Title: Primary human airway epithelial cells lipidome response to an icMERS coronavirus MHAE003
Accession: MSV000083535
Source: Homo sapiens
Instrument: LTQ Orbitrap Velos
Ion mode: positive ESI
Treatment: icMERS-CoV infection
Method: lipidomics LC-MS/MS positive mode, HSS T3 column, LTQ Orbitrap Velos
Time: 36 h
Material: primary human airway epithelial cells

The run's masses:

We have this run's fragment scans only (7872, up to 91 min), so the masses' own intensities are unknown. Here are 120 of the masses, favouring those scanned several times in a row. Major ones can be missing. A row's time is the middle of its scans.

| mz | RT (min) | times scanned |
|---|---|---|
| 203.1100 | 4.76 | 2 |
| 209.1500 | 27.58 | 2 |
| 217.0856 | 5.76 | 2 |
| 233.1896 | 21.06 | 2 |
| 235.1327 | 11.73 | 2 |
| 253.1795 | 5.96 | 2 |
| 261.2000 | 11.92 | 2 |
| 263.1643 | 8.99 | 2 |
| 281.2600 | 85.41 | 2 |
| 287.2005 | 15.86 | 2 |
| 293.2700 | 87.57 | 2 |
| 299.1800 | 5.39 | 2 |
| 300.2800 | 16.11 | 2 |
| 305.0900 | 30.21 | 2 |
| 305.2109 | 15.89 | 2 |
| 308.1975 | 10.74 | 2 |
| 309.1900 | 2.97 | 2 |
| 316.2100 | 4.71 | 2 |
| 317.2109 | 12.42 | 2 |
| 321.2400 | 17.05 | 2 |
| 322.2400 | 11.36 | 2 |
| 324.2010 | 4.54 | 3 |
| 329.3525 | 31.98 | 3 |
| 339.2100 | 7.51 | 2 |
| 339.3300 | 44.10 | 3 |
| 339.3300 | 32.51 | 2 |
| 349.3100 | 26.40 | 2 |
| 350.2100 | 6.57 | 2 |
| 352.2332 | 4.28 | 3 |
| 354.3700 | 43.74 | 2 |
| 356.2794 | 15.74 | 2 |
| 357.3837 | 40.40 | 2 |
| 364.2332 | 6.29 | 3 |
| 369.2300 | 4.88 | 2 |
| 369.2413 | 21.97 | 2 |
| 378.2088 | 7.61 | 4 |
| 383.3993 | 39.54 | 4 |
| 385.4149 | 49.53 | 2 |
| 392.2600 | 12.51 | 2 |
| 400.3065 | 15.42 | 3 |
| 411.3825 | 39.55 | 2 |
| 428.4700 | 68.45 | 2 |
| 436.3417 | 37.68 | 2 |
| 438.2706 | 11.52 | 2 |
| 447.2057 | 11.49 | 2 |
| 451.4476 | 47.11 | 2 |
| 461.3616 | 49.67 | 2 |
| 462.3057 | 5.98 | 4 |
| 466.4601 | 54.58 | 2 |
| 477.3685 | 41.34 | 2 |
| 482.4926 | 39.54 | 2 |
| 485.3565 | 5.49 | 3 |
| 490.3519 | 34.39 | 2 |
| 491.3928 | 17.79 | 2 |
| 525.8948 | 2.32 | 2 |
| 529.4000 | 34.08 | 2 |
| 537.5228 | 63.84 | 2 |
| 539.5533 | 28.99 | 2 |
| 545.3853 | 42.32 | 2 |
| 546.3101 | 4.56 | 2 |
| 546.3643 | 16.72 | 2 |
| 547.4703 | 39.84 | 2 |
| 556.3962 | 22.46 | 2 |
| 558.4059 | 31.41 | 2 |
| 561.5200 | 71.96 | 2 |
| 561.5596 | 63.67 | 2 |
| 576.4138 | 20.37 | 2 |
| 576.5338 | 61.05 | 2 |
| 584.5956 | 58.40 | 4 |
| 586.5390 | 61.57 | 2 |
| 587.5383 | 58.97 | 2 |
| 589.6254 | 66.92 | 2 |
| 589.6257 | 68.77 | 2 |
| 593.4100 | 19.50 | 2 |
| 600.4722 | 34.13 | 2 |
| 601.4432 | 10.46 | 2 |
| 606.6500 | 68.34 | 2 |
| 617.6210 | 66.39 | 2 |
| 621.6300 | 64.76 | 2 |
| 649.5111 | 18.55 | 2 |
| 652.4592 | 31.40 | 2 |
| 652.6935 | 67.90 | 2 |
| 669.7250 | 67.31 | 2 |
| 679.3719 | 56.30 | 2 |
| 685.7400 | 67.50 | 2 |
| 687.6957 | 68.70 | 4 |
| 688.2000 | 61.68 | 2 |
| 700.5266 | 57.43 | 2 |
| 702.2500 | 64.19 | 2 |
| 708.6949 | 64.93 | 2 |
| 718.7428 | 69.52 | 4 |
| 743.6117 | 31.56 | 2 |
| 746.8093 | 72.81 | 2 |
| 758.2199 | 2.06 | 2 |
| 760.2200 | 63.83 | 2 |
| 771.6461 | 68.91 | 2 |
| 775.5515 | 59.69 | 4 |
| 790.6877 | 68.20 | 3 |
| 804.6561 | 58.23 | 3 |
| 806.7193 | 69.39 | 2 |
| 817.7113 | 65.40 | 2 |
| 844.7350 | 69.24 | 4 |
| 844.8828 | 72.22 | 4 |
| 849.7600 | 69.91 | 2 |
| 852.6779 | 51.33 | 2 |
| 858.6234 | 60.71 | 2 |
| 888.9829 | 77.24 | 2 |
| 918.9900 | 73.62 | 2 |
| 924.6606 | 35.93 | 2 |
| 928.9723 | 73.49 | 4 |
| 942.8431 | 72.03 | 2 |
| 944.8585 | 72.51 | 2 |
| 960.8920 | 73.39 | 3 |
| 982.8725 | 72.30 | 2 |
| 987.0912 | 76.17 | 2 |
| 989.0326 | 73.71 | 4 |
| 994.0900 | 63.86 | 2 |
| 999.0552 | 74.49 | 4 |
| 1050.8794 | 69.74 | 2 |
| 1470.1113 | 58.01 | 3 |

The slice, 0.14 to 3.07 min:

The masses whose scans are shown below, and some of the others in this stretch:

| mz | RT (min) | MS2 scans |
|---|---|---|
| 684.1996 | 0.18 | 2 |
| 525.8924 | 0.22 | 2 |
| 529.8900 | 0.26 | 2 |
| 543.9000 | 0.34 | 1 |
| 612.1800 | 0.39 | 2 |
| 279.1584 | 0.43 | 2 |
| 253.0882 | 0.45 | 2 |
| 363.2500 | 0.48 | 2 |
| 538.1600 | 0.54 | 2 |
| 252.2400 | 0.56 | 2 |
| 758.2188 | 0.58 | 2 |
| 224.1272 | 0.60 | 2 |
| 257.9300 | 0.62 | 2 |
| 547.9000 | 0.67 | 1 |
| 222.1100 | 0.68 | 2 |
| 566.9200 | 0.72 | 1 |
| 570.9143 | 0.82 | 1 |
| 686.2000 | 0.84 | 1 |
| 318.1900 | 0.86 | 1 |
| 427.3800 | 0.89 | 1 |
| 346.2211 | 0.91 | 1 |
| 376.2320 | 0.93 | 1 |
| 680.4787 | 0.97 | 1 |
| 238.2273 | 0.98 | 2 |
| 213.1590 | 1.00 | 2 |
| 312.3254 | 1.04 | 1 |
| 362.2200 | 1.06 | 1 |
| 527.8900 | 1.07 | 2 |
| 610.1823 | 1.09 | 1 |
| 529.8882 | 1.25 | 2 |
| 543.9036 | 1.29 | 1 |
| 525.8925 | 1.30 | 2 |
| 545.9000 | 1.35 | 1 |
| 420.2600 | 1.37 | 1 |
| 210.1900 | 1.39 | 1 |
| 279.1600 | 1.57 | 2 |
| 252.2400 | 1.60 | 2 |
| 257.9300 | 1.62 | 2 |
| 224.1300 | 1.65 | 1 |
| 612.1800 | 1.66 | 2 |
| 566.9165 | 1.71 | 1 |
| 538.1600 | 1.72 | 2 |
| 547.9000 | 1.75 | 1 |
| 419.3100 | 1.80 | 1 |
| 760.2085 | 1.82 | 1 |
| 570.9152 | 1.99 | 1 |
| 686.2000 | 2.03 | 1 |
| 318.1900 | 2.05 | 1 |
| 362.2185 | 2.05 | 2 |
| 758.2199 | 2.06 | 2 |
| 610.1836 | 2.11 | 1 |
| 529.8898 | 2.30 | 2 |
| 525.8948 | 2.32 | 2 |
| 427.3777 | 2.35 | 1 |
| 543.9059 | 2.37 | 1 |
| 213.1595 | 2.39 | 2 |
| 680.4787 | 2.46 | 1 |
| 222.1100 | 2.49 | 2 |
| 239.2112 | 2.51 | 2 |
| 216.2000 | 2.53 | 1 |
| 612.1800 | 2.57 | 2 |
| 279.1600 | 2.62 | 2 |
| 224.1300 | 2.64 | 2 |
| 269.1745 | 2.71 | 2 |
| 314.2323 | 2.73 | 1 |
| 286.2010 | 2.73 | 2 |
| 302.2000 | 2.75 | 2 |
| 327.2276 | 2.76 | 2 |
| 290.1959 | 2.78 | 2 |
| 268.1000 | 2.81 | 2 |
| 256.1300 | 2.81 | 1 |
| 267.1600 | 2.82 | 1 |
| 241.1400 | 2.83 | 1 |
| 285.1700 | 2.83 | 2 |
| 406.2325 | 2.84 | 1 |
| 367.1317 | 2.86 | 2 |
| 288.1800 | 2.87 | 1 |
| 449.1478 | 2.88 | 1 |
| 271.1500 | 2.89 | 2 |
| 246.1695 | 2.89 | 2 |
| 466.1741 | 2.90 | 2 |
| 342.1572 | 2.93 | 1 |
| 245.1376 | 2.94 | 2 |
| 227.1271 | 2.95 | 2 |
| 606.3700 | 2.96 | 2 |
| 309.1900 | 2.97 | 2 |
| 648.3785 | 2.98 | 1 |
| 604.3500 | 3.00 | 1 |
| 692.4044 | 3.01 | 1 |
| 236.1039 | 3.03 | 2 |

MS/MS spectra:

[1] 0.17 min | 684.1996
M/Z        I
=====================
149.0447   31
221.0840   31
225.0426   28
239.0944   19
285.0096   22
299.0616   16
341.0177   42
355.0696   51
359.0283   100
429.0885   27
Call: Reads as siloxane background ion. Estimated probability 0.95.

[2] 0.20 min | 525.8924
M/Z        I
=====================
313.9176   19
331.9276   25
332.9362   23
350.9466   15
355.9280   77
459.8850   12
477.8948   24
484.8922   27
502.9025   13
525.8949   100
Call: Reads as inorganic or metal-containing ion. Estimated probability 0.80.

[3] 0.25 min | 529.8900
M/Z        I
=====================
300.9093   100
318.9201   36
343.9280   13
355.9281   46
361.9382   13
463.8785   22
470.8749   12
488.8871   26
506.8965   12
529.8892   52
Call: Reads as inorganic or metal-containing ion. Estimated probability 0.80.

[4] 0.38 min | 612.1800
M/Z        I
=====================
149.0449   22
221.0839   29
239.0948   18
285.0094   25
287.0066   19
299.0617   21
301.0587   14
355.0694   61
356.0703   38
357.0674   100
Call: Reads as siloxane background ion. A better scan would help confirm this. Estimated probability 0.87.

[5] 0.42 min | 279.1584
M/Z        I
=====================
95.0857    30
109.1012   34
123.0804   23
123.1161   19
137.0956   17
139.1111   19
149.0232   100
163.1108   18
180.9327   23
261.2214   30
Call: C16H23O4+; most likely C16H22O4 as [M+H]+. No structure assigned. Estimated probability 1.00.
Peak assignments: 95.0857 C7H11+ | 109.1012 C8H13+ | 123.0804 C8H11O+ | 123.1161 C9H15+ | 137.0956 C9H13O+ | 139.1111 C9H15O+ | 149.0232 C8H5O3+ | 163.1108 C11H15O+
Ranked candidates for C16H22O4 [M+H]+: Dibutyl phthalate, CCCCOC(=O)c1ccccc1C(=O)OCCCC 0.17 | bis(prop-1-ynyl) decanedioate, CC#COC(=O)CCCCCCCCC(=O)OC#CC 0.04 | none of these 0.79

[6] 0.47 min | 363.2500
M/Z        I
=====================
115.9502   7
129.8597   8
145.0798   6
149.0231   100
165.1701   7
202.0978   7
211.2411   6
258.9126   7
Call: Ion formula probably C20H36NaO4+.

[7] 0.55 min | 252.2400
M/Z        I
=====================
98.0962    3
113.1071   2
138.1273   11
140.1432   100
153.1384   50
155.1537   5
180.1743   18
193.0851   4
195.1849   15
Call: No formula scored well. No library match.

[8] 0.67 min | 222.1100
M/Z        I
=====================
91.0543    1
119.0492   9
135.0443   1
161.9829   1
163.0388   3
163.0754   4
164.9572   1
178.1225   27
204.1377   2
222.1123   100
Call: C12H16NO3+; most likely C12H15NO3 as [M+H]+. No structure assigned. Estimated probability 0.87.
Peak assignments: 91.0543 C7H7+ | 119.0492 C8H7O+ | 135.0443 C8H7O2+ loss of C4H9NO | 163.0388 C9H7O3+ loss of C3H9N | 163.0754 C10H11O2+ loss of C2H5NO | 178.1225 C11H16NO+ loss of CO2 | 222.1123 C12H16NO3+ precursor

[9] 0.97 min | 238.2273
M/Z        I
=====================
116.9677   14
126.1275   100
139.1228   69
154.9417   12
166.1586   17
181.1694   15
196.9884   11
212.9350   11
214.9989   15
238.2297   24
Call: By mass alone: 166.1586 C11H20N+, 139.1228 C8H15N2+, 126.1275 C8H16N+. Ranked ion formulas (unconfirmed): C14H28N3+, score 0.23. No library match.

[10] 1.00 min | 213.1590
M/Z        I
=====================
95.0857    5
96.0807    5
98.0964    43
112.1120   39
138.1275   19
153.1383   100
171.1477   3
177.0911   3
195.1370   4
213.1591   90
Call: C11H21N2O2+; most likely C11H20N2O2 as [M+H]+. No structure assigned. Estimated probability 0.89.
Peak assignments: 95.0857 C7H11+ | 96.0807 C6H10N+ | 98.0964 C6H12N+ | 112.1120 C7H14N+ | 138.1275 C9H16N+ loss of C2H5NO2 | 153.1383 C9H17N2+ loss of C2H4O2 | 213.1591 C11H21N2O2+ precursor

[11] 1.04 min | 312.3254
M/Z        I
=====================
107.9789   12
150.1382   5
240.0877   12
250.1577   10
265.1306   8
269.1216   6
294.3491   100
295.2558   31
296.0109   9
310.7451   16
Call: Ion formula probably C20H42NO+. A better scan would help confirm this. Much of the strong signal is not assigned to this ion.

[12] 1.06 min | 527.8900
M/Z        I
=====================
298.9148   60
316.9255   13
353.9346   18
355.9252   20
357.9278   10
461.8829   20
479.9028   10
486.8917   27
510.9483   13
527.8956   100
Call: Reads as inorganic or metal-containing ion. Estimated probability 0.80.

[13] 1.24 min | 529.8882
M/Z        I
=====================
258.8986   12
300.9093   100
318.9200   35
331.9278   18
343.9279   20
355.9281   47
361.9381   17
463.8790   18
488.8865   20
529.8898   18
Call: Reads as inorganic or metal-containing ion. Estimated probability 0.80.

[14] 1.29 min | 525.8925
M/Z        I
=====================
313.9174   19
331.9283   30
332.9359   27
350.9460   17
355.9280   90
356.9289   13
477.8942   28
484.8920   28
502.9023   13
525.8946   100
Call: Reads as inorganic or metal-containing ion. Estimated probability 0.80.

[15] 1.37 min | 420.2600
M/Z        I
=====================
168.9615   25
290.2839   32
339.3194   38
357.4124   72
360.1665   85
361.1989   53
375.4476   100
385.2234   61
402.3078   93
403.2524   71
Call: Mass differences fit H2O + NH3 to 385.2234. No formula scored well. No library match.

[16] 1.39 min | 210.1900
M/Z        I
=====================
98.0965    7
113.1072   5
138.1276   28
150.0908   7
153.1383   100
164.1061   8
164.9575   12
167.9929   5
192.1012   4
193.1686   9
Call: No formula scored well. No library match.

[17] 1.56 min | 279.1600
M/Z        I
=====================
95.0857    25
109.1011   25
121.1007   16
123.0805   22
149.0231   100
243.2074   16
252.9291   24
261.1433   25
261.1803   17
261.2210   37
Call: C16H23O4+; most likely C16H22O4 as [M+H]+. No structure assigned. A better scan would help confirm this. Estimated probability 0.72.
Peak assignments: 95.0857 C7H11+ | 109.1011 C8H13+ | 121.1007 C9H13+ | 123.0805 C8H11O+ | 149.0231 C8H5O3+

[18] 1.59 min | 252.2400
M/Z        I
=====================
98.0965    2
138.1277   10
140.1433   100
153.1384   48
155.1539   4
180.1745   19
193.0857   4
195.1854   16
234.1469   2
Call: C15H30N3+; most likely C15H29N3 as [M+H]+. No structure assigned. Estimated probability 0.76.
Peak assignments: 138.1277 C9H16N+ | 140.1433 C9H18N+ | 153.1384 C9H17N2+ loss of C6H13N | 155.1539 C9H19N2+ loss of C6H11N | 180.1745 C12H22N+ loss of C3H8N2 | 195.1854 C12H23N2+ loss of C3H7N

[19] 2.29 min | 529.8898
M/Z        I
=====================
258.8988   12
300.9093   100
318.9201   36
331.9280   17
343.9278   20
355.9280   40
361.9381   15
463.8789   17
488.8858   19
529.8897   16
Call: Reads as inorganic or metal-containing ion. Estimated probability 0.80.

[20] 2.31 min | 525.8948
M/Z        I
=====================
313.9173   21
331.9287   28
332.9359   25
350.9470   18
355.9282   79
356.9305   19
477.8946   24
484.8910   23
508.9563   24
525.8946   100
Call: Reads as inorganic or metal-containing ion. Estimated probability 0.80.

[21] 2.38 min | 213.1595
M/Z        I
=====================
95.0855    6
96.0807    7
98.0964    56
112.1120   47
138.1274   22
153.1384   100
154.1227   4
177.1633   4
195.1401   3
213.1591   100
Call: C11H21N2O2+; most likely C11H20N2O2 as [M+H]+. No structure assigned. Estimated probability 0.89.
Peak assignments: 95.0855 C7H11+ | 96.0807 C6H10N+ | 98.0964 C6H12N+ | 112.1120 C7H14N+ | 138.1274 C9H16N+ loss of C2H5NO2 | 153.1384 C9H17N2+ loss of C2H4O2 | 213.1591 C11H21N2O2+ precursor

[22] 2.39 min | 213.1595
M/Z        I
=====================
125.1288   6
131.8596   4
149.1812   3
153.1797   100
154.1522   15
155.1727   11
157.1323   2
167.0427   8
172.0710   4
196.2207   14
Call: Ion formula C11H21N2O2+; adduct and structure open. A better scan would help confirm this. Much of the strong signal is not assigned to this ion.

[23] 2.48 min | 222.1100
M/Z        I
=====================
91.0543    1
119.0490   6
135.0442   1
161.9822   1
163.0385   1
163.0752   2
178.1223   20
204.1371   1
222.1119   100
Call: C12H16NO3+; most likely C12H15NO3 as [M+H]+. No structure assigned. Estimated probability 0.87.
Peak assignments: 119.0490 C8H7O+ | 163.0385 C9H7O3+ loss of C3H9N | 163.0752 C10H11O2+ loss of C2H5NO | 178.1223 C11H16NO+ loss of CO2 | 222.1119 C12H16NO3+ precursor

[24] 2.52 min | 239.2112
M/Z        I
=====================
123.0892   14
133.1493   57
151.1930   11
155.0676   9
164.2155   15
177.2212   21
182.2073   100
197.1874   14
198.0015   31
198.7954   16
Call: Ion formula C14H27N2O+; adduct and structure open. A better scan would help confirm this. Much of the strong signal is not assigned to this ion.

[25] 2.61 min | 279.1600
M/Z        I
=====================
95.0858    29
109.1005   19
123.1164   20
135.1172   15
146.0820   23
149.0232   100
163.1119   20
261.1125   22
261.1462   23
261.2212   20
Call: Ion formula C16H23O4+; adduct and structure open. A better scan would help confirm this. Estimated probability 0.90.
Peak assignments: 95.0858 C7H11+ | 109.1005 C8H13+ | 123.1164 C9H15+ | 135.1172 C10H15+ | 149.0232 C8H5O3+ | 163.1119 C11H15O+

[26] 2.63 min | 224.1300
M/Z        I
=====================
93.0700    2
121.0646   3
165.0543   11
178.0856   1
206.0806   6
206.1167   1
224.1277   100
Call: Ion formula probably C12H18NO3+. Estimated probability 0.90.
Peak assignments: 93.0700 C7H9+ | 121.0646 C8H9O+ | 165.0543 C9H9O3+ loss of C3H9N | 178.0856 C10H12NO2+ loss of C2H6O | 206.1167 C12H16NO2+ loss of H2O | 224.1277 C12H18NO3+ precursor

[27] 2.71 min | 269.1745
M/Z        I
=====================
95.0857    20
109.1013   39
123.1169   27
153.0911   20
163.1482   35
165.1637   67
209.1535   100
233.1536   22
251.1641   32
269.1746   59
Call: Ion formula C15H25O4+; adduct and structure open. Estimated probability 0.99.
Peak assignments: 95.0857 C7H11+ | 109.1013 C8H13+ | 123.1169 C9H15+ | 153.0911 C9H13O2+ | 163.1482 C12H19+ | 165.1637 C12H21+ | 209.1535 C13H21O2+ loss of C2H4O2 | 233.1536 C15H21O2+ loss of 2 H2O | 251.1641 C15H23O3+ loss of H2O | 269.1746 C15H25O4+ precursor

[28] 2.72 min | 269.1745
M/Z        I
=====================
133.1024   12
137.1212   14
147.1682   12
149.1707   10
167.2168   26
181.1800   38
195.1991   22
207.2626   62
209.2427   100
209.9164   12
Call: Ion formula C15H25O4+; adduct and structure open. A better scan would help confirm this. Much of the strong signal is not assigned to this ion.

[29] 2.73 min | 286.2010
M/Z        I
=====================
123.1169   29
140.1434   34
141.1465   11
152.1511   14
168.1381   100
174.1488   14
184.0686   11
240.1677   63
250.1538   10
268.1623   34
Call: Ion formula probably C15H28NO4+. A better scan would help confirm this. Estimated probability 0.90.
Peak assignments: 123.1169 C9H15+ | 140.1434 C9H18N+ | 168.1381 C10H18NO+ | 174.1488 C9H20NO2+

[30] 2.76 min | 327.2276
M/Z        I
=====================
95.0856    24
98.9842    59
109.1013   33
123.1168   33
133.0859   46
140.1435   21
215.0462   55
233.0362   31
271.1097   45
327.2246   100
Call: By mass alone: 140.1435 C9H18N+, 123.1168 C9H15+, 109.1013 C8H13+, 95.0856 C7H11+. No formula scored well. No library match.

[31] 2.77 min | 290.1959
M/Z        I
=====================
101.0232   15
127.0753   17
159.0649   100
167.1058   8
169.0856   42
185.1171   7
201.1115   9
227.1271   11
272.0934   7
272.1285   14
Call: Ion formula probably C14H28NO5+. This spectrum alone may not be enough to confirm it. Estimated probability 0.53.
Peak assignments: 101.0232 C4H5O3+ | 127.0753 C7H11O2+ | 159.0649 C7H11O4+ | 185.1171 C10H17O3+ | 201.1115 C10H17O4+ loss of C4H11NO | 227.1271 C12H19O4+

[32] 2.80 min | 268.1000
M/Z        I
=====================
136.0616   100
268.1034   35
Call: Ion formula probably C13H18NO3S+. A better scan would help confirm this. Much of the strong signal is not assigned to this ion.

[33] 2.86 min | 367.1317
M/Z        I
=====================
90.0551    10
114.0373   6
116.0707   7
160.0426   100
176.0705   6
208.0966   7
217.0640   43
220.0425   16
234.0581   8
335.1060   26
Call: Likely COC(=O)C(NC(=O)Cc1ccccc1)C1NC(C(=O)O)C(C)(C)S1 (C17H22N2O5S, [M+H]+). Estimated probability 0.72.
Peak assignments: 90.0551 C3H8NO2+ | 114.0373 C5H8NS+ | 116.0707 C5H10NO2+ | 160.0426 C6H10NO2S+ | 176.0705 C10H10NO2+ | 208.0966 C11H14NO3+ | 220.0425 C11H10NO2S+ | 234.0581 C12H12NO2S+ | 335.1060 C16H19N2O4S+ loss of CH4O
Ranked candidates for C17H22N2O5S [M+H]+: COC(=O)C(NC(=O)Cc1ccccc1)C1NC(C(=O)O)C(C)(C)S1 0.72 | none of these 0.28

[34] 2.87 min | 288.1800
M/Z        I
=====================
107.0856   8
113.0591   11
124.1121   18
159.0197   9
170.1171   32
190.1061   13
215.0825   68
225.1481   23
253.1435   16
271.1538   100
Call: Ion formula C14H26NO5+; adduct and structure open. Estimated probability 0.98.
Peak assignments: 107.0856 C8H11+ | 113.0591 C6H9O2+ | 124.1121 C8H14N+ | 170.1171 C9H16NO2+ | 190.1061 C8H16NO4+ loss of C6H10O | 225.1481 C13H21O3+ loss of CH5NO2 | 253.1435 C14H21O4+ loss of H2O + NH3 | 271.1538 C14H23O5+ loss of NH3

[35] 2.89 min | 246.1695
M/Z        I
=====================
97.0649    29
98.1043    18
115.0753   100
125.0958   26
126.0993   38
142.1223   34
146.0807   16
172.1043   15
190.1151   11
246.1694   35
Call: Ion formula probably C12H24NO4+. Estimated probability 0.89.
Peak assignments: 97.0649 C6H9O+ | 115.0753 C6H11O2+ | 125.0958 C8H13O+ | 142.1223 C8H16NO+ | 146.0807 C6H12NO3+ | 246.1694 C12H24NO4+ precursor

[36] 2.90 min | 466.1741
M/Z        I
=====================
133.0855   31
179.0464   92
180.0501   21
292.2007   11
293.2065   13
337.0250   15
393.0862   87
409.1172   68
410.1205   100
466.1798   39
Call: Ion formula probably C19H34NO8P2+. This ion alone may not settle the call. Estimated probability 0.59.
Peak assignments: 133.0855 C6H13O3+ | 179.0464 C6H12O4P+ | 337.0250 C11H15O8P2+ | 393.0862 C15H23O8P2+ loss of C4H11N | 409.1172 C16H27O8P2+ loss of C3H7N | 466.1798 C19H34NO8P2+ precursor

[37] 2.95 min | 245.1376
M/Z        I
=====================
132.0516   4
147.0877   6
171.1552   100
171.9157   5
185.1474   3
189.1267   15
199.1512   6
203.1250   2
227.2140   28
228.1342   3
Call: Ion formula C12H21O5+; adduct and structure open. A better scan would help confirm this. Much of the strong signal is not assigned to this ion.

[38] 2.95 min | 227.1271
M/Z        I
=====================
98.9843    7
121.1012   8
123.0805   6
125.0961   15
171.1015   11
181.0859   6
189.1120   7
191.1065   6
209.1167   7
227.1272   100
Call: C12H19O4+; most likely C12H18O4 as [M+H]+. No structure assigned. Estimated probability 0.91.
Peak assignments: 121.1012 C9H13+ | 123.0805 C8H11O+ | 125.0961 C8H13O+ | 171.1015 C9H15O3+ loss of C3H4O | 181.0859 C10H13O3+ loss of C2H6O | 189.1120 C9H17O4+ loss of C3H2 | 191.1065 C12H15O2+ loss of 2 H2O | 209.1167 C12H17O3+ loss of H2O | 227.1272 C12H19O4+ precursor

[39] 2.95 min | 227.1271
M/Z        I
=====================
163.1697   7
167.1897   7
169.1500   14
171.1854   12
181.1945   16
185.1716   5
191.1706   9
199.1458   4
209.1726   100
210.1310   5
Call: Ion formula C12H19O4+; adduct and structure open. A better scan would help confirm this. Much of the strong signal is not assigned to this ion.

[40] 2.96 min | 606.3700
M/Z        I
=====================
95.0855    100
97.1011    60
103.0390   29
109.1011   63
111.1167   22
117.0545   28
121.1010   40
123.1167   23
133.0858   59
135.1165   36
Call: By mass alone: 135.1165 C10H15+, 123.1167 C9H15+, 121.1010 C9H13+, 117.0545 C5H9O3+, 111.1167 C8H15+, 109.1011 C8H13+, 103.0390 C4H7O3+, 97.1011 C7H13+, 95.0855 C7H11+. No formula scored well. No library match.

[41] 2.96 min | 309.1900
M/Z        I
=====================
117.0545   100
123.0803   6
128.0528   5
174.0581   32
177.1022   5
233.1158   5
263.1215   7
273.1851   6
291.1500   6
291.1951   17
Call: Ion formula probably C14H29O7+. This spectrum alone may not be enough to confirm it. Estimated probability 0.53.
Peak assignments: 117.0545 C5H9O3+ | 123.0803 C8H11O+

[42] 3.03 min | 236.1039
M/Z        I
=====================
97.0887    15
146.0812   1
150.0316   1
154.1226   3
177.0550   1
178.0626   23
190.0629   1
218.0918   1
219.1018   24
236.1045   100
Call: Ranked ion formulas (unconfirmed): C9H19NO4P+, score 0.19; C14H15NNaO+, score 0.11. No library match.

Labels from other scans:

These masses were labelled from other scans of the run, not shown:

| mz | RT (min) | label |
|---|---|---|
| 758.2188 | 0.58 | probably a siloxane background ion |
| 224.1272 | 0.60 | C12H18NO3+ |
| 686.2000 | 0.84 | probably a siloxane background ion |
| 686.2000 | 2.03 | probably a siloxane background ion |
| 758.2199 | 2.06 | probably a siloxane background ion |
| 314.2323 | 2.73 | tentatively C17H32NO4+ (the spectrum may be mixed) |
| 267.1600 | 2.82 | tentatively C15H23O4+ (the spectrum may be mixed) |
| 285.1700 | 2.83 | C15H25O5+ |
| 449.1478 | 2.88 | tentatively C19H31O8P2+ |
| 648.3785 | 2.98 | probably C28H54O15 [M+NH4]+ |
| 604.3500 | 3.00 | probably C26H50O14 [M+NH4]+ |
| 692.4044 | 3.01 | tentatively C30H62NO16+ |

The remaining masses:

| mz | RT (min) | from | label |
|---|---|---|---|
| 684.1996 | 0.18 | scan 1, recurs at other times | probably a siloxane background ion (perhaps background, or a peak's tail) |
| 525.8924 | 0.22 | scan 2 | probably an inorganic or metal-containing ion |
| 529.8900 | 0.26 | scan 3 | probably an inorganic or metal-containing ion |
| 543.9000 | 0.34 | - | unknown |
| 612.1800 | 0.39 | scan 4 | probably a siloxane background ion |
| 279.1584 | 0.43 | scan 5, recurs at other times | probably C16H22O4 [M+H]+ (perhaps background, or a peak's tail) |
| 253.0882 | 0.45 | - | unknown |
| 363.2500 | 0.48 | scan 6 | tentatively C20H36NaO4+ |
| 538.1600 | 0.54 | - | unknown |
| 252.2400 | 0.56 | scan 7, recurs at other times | unknown (perhaps background, or a peak's tail) |
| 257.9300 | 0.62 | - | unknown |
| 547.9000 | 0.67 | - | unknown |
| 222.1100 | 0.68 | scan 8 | probably C12H15NO3 [M+H]+ |
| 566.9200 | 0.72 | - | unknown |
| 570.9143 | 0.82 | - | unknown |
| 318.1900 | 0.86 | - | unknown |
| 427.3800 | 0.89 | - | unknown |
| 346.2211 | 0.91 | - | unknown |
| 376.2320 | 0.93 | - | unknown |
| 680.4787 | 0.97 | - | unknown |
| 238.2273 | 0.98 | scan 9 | unknown |
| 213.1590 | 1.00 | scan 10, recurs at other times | probably C11H20N2O2 [M+H]+ (perhaps background, or a peak's tail) |
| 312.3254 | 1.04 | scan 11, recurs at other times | tentatively C20H42NO+ (the spectrum may be mixed) (perhaps background, or a peak's tail) |
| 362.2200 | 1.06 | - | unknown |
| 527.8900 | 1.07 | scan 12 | probably an inorganic or metal-containing ion |
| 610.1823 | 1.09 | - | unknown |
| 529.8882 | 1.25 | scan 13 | probably an inorganic or metal-containing ion |
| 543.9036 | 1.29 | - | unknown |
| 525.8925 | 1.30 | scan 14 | probably an inorganic or metal-containing ion |
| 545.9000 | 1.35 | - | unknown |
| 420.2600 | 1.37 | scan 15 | unknown |
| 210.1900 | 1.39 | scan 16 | unknown |
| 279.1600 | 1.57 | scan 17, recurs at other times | probably C16H22O4 [M+H]+ (perhaps background, or a peak's tail) |
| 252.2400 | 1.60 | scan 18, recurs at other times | probably C15H29N3 [M+H]+ (perhaps background, or a peak's tail) |
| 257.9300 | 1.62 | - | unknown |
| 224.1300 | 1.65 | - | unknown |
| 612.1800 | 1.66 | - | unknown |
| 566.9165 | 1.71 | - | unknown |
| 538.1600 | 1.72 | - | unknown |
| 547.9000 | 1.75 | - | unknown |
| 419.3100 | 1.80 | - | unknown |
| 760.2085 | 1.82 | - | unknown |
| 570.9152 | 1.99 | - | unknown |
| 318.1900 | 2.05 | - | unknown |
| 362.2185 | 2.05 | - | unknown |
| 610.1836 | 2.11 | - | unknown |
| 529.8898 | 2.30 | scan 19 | probably an inorganic or metal-containing ion |
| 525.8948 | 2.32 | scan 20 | probably an inorganic or metal-containing ion |
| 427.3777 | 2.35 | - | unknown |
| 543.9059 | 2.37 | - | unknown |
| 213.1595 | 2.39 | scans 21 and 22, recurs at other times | probably C11H20N2O2 [M+H]+ (perhaps background, or a peak's tail) |
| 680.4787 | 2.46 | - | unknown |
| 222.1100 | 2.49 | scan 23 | probably C12H15NO3 [M+H]+ |
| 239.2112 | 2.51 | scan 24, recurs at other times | probably C14H27N2O+ (the spectrum may be mixed) (perhaps background, or a peak's tail) |
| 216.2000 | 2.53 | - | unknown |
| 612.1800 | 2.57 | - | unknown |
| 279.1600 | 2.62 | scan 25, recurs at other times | probably C16H23O4+ (perhaps background, or a peak's tail) |
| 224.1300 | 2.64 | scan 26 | tentatively C12H18NO3+ |
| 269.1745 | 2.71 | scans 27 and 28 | C15H25O4+ |
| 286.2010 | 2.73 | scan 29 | tentatively C15H28NO4+ |
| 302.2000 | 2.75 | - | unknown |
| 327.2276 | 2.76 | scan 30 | unknown |
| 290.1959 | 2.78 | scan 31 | tentatively C14H28NO5+ |
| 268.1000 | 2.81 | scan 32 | tentatively C13H18NO3S+ (the spectrum may be mixed) |
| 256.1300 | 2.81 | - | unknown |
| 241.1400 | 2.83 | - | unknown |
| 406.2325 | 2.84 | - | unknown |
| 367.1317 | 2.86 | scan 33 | likely COC(=O)C(NC(=O)Cc1ccccc1)C1NC(C(=O)O)C(C)(C)S1, C17H22N2O5S [M+H]+ |
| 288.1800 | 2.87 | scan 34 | C14H26NO5+ |
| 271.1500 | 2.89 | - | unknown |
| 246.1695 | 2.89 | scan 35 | tentatively C12H24NO4+ |
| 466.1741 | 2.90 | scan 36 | tentatively C19H34NO8P2+ |
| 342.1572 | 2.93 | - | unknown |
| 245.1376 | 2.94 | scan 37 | probably C12H21O5+ (the spectrum may be mixed) |
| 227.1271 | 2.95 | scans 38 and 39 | probably C12H18O4 [M+H]+ |
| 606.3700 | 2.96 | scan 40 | unknown |
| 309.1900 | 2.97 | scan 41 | tentatively C14H29O7+ |
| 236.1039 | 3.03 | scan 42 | unknown |